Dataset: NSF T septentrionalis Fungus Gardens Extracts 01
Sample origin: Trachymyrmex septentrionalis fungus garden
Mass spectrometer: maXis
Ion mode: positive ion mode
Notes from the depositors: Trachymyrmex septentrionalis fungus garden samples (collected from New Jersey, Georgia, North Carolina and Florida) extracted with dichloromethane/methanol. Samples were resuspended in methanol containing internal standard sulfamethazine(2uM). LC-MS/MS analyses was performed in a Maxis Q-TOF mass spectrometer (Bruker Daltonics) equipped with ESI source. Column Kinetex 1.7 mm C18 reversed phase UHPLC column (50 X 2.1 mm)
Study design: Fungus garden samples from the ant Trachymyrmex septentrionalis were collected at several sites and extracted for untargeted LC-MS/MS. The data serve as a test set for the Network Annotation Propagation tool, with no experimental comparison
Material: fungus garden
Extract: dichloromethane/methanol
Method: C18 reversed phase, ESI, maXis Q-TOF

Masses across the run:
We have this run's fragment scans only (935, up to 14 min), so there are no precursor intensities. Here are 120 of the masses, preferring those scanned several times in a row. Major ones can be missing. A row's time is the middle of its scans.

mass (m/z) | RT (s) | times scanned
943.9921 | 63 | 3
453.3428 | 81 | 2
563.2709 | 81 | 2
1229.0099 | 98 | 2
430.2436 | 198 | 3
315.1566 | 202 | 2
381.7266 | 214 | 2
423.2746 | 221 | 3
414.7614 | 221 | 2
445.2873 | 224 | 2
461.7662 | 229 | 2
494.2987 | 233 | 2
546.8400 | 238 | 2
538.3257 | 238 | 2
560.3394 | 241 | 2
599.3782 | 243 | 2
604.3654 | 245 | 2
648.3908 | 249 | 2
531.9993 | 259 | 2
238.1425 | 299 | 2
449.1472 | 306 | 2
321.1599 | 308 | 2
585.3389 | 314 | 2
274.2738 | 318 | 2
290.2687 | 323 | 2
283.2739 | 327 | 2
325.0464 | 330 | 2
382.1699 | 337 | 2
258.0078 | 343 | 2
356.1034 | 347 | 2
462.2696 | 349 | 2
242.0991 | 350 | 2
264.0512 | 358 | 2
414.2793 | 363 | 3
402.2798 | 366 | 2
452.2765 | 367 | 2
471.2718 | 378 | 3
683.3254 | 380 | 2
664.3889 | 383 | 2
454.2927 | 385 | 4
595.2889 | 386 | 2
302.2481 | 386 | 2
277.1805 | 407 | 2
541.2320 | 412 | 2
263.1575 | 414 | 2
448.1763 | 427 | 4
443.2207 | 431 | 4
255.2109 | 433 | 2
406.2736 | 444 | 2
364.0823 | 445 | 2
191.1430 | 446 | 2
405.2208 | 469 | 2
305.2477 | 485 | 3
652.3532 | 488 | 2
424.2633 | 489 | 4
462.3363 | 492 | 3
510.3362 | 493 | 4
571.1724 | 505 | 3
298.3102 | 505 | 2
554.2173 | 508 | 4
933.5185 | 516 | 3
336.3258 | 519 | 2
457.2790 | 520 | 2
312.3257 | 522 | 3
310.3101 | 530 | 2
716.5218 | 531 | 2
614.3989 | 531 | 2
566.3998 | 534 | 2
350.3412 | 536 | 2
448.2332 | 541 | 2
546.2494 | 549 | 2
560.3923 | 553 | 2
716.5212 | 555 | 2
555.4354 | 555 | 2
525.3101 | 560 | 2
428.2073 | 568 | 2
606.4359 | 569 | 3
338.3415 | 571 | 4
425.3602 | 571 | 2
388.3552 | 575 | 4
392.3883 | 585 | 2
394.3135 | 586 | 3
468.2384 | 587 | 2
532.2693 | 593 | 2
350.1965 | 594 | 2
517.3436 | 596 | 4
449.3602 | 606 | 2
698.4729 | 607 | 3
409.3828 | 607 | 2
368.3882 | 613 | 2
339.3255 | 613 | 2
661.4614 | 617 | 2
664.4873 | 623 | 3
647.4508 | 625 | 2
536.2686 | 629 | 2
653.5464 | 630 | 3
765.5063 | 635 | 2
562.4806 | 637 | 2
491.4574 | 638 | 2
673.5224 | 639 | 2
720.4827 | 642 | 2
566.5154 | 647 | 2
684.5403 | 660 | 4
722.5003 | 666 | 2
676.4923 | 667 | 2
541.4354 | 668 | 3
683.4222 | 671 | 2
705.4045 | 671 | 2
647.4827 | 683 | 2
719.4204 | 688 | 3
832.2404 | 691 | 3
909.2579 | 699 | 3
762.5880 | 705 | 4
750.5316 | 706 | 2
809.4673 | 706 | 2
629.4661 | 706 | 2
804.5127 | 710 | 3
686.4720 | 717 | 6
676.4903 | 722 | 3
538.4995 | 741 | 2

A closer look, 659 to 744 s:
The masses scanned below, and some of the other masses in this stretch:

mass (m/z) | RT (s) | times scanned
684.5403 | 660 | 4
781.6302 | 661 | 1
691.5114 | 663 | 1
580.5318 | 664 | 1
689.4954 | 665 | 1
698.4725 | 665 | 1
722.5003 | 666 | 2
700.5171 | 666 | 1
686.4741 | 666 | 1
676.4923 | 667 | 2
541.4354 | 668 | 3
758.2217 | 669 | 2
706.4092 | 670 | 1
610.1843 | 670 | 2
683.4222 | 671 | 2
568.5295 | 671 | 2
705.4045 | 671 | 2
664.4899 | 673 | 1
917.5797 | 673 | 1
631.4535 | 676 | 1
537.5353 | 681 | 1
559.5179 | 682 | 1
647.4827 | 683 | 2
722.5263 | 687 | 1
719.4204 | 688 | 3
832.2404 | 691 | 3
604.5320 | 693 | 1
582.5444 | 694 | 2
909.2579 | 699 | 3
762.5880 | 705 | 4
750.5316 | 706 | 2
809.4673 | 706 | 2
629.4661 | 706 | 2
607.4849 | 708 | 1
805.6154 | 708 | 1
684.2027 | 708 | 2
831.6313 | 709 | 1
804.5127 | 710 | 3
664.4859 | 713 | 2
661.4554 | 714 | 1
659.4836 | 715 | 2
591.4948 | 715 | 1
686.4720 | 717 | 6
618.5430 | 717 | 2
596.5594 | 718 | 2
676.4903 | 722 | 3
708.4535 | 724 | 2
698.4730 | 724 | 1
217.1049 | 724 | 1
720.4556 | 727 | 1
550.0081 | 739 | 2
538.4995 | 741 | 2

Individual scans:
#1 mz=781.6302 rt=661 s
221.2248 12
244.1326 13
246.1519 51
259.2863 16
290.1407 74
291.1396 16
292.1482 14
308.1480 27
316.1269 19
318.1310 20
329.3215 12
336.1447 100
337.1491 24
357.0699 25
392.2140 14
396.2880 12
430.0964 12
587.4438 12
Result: Best ion formula, uncertain: C45H85N2O8+. This ion alone may not settle the call.

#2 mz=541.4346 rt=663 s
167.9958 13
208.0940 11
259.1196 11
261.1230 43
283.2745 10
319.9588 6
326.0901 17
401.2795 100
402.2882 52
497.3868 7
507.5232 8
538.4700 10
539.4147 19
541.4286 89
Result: Formula candidates: C34H57N2O3+, score 0.10. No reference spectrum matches.

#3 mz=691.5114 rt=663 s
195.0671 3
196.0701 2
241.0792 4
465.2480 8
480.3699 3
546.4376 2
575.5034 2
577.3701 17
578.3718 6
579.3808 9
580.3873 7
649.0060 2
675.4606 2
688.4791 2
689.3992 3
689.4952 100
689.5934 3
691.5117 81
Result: Best ion formula, uncertain: C39H72NaO8+. This ion alone may not settle the call.

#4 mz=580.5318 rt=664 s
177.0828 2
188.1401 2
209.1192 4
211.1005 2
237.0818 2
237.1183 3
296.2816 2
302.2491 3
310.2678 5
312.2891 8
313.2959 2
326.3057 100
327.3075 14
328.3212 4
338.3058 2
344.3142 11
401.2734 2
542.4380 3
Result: Best ion formula, uncertain: C36H70NO4+. This scan alone may not settle the call. Confidence 0.75.
Annotated peaks:
344.3142 C20H42NO3+
326.3057 C20H40NO2+
312.2891 C19H38NO2+

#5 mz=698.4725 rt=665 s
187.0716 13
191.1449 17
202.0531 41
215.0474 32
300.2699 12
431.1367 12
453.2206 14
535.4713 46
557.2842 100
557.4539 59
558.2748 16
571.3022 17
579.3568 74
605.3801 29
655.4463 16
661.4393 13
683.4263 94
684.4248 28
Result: Best ion formula, uncertain: C36H70NNaO8P+. This ion alone may not settle the call. Some main peaks are unassigned, so the spectrum may be mixed.

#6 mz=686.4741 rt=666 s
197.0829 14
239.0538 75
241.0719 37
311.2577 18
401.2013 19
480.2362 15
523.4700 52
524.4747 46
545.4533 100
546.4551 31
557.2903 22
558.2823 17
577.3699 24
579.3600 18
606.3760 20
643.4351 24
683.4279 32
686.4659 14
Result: Probably PE 32:3, C37H68NO8P, as [M+H]+.

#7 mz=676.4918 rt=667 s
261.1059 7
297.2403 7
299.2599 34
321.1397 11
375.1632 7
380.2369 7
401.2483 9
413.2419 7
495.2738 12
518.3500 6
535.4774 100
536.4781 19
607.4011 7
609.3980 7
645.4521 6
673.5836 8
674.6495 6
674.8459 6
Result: Best ion formula, uncertain: C36H71NO8P+.

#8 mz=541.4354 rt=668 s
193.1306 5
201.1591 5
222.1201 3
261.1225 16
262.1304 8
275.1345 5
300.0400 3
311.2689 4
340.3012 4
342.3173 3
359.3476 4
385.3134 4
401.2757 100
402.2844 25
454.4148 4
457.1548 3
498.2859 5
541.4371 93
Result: Best ion formula, uncertain: C30H63NaO4P+. This scan alone may not settle the call.

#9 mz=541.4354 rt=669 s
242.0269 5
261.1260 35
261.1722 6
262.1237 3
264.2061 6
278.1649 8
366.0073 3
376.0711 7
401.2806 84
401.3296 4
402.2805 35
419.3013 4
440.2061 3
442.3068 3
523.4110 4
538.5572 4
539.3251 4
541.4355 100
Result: Best ion formula, uncertain: C30H63NaO4P+. This scan alone may not settle the call. Confidence 0.69.
Annotated peaks:
541.4355 C30H63NaO4P+ (precursor)
401.2806 C20H43NaO4P+

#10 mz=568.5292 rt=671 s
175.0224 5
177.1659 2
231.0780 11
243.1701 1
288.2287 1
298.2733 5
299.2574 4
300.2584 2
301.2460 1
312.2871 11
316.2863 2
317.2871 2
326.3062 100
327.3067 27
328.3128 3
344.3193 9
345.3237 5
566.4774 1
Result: Formula candidates: C35H70NO4+, score 0.80. The first would be C35H69NO4 as [M+H]+. If C35H70NO4+: fragment formulas: 326.3062 C20H40NO2+, 298.2733 C18H36NO2+. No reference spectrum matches.

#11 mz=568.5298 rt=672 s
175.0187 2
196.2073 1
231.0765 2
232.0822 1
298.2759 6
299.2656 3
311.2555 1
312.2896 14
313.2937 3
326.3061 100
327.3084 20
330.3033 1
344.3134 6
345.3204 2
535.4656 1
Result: Ion C35H70NO4+, likely [M+H]+ of C35H69NO4; structure open. Confidence 0.94.
Annotated peaks:
326.3061 C20H40NO2+
312.2896 C19H38NO2+

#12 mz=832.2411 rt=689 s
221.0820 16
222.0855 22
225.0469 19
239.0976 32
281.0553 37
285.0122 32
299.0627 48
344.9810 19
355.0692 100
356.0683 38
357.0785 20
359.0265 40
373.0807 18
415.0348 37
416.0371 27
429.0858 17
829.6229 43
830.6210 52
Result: Reads as siloxane background ion. Confidence 0.95.

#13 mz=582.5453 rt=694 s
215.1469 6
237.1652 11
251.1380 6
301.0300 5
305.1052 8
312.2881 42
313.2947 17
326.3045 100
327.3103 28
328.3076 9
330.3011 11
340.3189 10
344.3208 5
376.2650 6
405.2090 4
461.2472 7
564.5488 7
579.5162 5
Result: Best ion formula, uncertain: C36H72NO4+. This scan alone may not settle the call. Confidence 0.85.
Annotated peaks:
330.3011 C19H40NO3+
326.3045 C20H40NO2+
312.2881 C19H38NO2+

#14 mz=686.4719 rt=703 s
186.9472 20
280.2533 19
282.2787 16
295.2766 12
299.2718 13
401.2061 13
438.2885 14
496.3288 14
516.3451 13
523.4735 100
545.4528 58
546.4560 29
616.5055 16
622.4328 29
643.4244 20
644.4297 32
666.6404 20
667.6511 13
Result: Tentatively the lipid PE 30:0 (C35H70NO8P, [M+Na]+). Confidence 0.64.
Annotated peaks:
545.4528 C33H62NaO4+
523.4735 C33H63O4+
516.3451 C27H51NO6P+
401.2061 C18H35NaO6P+
282.2787 C18H36NO+

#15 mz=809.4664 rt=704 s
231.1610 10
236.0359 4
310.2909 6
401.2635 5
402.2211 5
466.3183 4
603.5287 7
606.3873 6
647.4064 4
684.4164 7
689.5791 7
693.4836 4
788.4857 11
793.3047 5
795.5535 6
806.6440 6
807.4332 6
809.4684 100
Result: Best ion formula, uncertain: C41H70NaO14+. This scan alone may not settle the call.

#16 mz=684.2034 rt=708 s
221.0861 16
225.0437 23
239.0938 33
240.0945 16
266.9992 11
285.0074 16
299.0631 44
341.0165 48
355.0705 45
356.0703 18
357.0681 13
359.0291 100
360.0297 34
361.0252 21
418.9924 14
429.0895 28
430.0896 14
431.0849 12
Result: Reads as siloxane background ion. Confidence 0.95.

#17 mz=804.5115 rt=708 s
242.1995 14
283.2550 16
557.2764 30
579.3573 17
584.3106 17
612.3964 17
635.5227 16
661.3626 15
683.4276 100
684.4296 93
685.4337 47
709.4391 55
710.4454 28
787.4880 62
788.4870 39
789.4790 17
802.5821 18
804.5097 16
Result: Best ion formula, uncertain: C41H74NO14+. This ion alone may not settle the call.

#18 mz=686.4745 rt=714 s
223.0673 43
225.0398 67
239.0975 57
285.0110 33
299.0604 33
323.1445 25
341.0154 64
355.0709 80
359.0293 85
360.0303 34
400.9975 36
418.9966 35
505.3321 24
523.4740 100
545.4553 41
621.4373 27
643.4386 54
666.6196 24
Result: Best ion formula, uncertain: C35H70NNaO8P+. This scan alone may not settle the call.

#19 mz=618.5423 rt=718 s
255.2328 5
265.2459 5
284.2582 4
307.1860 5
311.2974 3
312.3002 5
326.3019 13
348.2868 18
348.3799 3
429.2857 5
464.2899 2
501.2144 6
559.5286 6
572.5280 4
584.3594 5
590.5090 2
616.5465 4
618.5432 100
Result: Best ion formula, uncertain: C37H73NNaO4+. This ion alone may not settle the call.

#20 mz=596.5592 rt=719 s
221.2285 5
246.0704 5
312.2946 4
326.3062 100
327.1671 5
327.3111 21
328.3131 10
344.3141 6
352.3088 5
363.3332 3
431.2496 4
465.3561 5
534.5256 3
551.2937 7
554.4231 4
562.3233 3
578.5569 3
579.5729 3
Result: Best ion formula, uncertain: C37H74NO4+. Confidence 0.85.
Annotated peaks:
344.3141 C20H42NO3+
326.3062 C20H40NO2+

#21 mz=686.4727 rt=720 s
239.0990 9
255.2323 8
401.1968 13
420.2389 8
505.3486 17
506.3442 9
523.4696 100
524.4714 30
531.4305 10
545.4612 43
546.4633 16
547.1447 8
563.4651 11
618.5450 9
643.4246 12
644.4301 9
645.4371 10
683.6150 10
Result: Tentatively the lipid PE 30:0 (C35H70NO8P, [M+Na]+).

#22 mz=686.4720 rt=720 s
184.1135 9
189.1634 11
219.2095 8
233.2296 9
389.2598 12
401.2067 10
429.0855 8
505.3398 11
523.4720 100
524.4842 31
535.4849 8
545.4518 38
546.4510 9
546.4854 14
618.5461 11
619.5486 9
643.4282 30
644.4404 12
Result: Ion C35H70NNaO8P+, likely [M+Na]+ of C35H70NO8P; structure open. Confidence 0.74. Likely class: Glycerophospholipids.
Annotated peaks:
643.4282 C33H65NaO8P+ (C2H5N lost)
546.4854 C33H65NNaO3+
545.4518 C33H62NaO4+
535.4849 C31H68O4P+
523.4720 C33H63O4+
401.2067 C18H35NaO6P+
219.2095 C16H27+
189.1634 C14H21+

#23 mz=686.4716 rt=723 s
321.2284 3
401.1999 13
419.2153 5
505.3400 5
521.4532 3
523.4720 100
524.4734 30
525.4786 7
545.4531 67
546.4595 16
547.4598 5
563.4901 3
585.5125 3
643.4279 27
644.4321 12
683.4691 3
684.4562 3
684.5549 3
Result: Ion C35H70NNaO8P+, likely [M+Na]+ of C35H70NO8P; structure open. Confidence 0.86. Likely class: Glycerophospholipids.
Annotated peaks:
643.4279 C33H65NaO8P+ (C2H5N lost)
545.4531 C33H62NaO4+
523.4720 C33H63O4+
419.2153 C18H37NaO7P+

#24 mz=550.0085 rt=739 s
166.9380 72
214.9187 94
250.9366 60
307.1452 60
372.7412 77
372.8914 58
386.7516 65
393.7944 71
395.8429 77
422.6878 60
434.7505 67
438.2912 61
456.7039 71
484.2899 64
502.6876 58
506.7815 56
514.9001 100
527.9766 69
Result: Reads as inorganic or metal-containing ion. Confidence 0.65.

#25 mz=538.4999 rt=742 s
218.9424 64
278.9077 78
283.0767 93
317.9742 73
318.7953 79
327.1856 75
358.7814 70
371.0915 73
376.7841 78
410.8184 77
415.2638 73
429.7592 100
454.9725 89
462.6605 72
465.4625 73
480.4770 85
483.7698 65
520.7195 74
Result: Reads as inorganic or metal-containing ion. Confidence 0.65.

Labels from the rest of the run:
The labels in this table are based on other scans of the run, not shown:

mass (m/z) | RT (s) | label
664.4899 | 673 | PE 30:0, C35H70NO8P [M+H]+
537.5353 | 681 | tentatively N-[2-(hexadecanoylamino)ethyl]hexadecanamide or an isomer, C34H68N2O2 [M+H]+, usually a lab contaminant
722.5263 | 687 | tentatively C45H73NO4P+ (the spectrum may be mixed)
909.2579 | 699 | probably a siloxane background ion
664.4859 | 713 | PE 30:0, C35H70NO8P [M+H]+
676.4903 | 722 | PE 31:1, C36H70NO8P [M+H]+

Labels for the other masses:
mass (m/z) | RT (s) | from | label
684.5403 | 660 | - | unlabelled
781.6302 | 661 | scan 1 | tentatively C45H85N2O8+
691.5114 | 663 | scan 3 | tentatively C39H72NaO8+
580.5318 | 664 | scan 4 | tentatively C36H70NO4+
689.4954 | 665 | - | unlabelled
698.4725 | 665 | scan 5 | tentatively C36H70NNaO8P+ (the spectrum may be mixed)
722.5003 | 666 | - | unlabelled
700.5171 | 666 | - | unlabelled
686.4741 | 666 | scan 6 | likely PE 32:3, C37H68NO8P [M+H]+
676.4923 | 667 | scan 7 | tentatively C36H71NO8P+
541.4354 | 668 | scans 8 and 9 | tentatively C30H63NaO4P+
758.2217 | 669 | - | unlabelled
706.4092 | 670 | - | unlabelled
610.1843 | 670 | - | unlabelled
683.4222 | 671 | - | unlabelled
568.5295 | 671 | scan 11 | probably C35H69NO4 [M+H]+
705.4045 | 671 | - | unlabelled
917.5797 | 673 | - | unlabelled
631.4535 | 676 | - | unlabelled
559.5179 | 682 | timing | probably [M+Na]+ of the molecule that gives 537.5353 (tentatively N-[2-(hexadecanoylamino)ethyl]hexadecanamide or an isomer), usually a lab contaminant
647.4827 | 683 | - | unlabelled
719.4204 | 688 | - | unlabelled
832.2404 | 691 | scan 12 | probably a siloxane background ion
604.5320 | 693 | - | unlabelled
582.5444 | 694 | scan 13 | tentatively C36H72NO4+
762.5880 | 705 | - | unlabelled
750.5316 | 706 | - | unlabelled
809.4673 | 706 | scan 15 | tentatively C41H70NaO14+
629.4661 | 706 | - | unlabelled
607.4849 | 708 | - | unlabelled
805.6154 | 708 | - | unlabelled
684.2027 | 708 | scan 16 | probably a siloxane background ion
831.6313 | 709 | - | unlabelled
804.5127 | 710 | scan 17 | tentatively C41H74NO14+
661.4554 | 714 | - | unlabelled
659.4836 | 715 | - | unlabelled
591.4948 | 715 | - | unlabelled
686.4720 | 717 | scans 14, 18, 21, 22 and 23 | tentatively PE 30:0, C35H70NO8P [M+Na]+
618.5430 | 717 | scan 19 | tentatively C37H73NNaO4+
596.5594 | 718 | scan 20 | tentatively C37H74NO4+
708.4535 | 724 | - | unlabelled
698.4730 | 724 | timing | probably [M+Na]+ of the molecule that gives 676.4903 (PE 31:1)
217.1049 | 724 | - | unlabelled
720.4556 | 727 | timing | probably [M+2Na-H]+ of the molecule that gives 676.4903 (PE 31:1)
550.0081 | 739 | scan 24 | probably an inorganic or metal-containing ion
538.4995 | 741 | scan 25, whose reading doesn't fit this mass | unlabelled

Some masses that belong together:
- At 681 s, 2 masses probably come from one molecule, tentatively N-[2-(hexadecanoylamino)ethyl]hexadecanamide or an isomer (C34H68N2O2), usually a lab contaminant: 537.5353 [M+H]+ and 559.5179 [M+Na]+.
- At 722 s, 3 masses probably come from one molecule, PE 31:1 (C36H70NO8P): 676.4903 [M+H]+, 698.4730 [M+Na]+ and 720.4556 [M+2Na-H]+.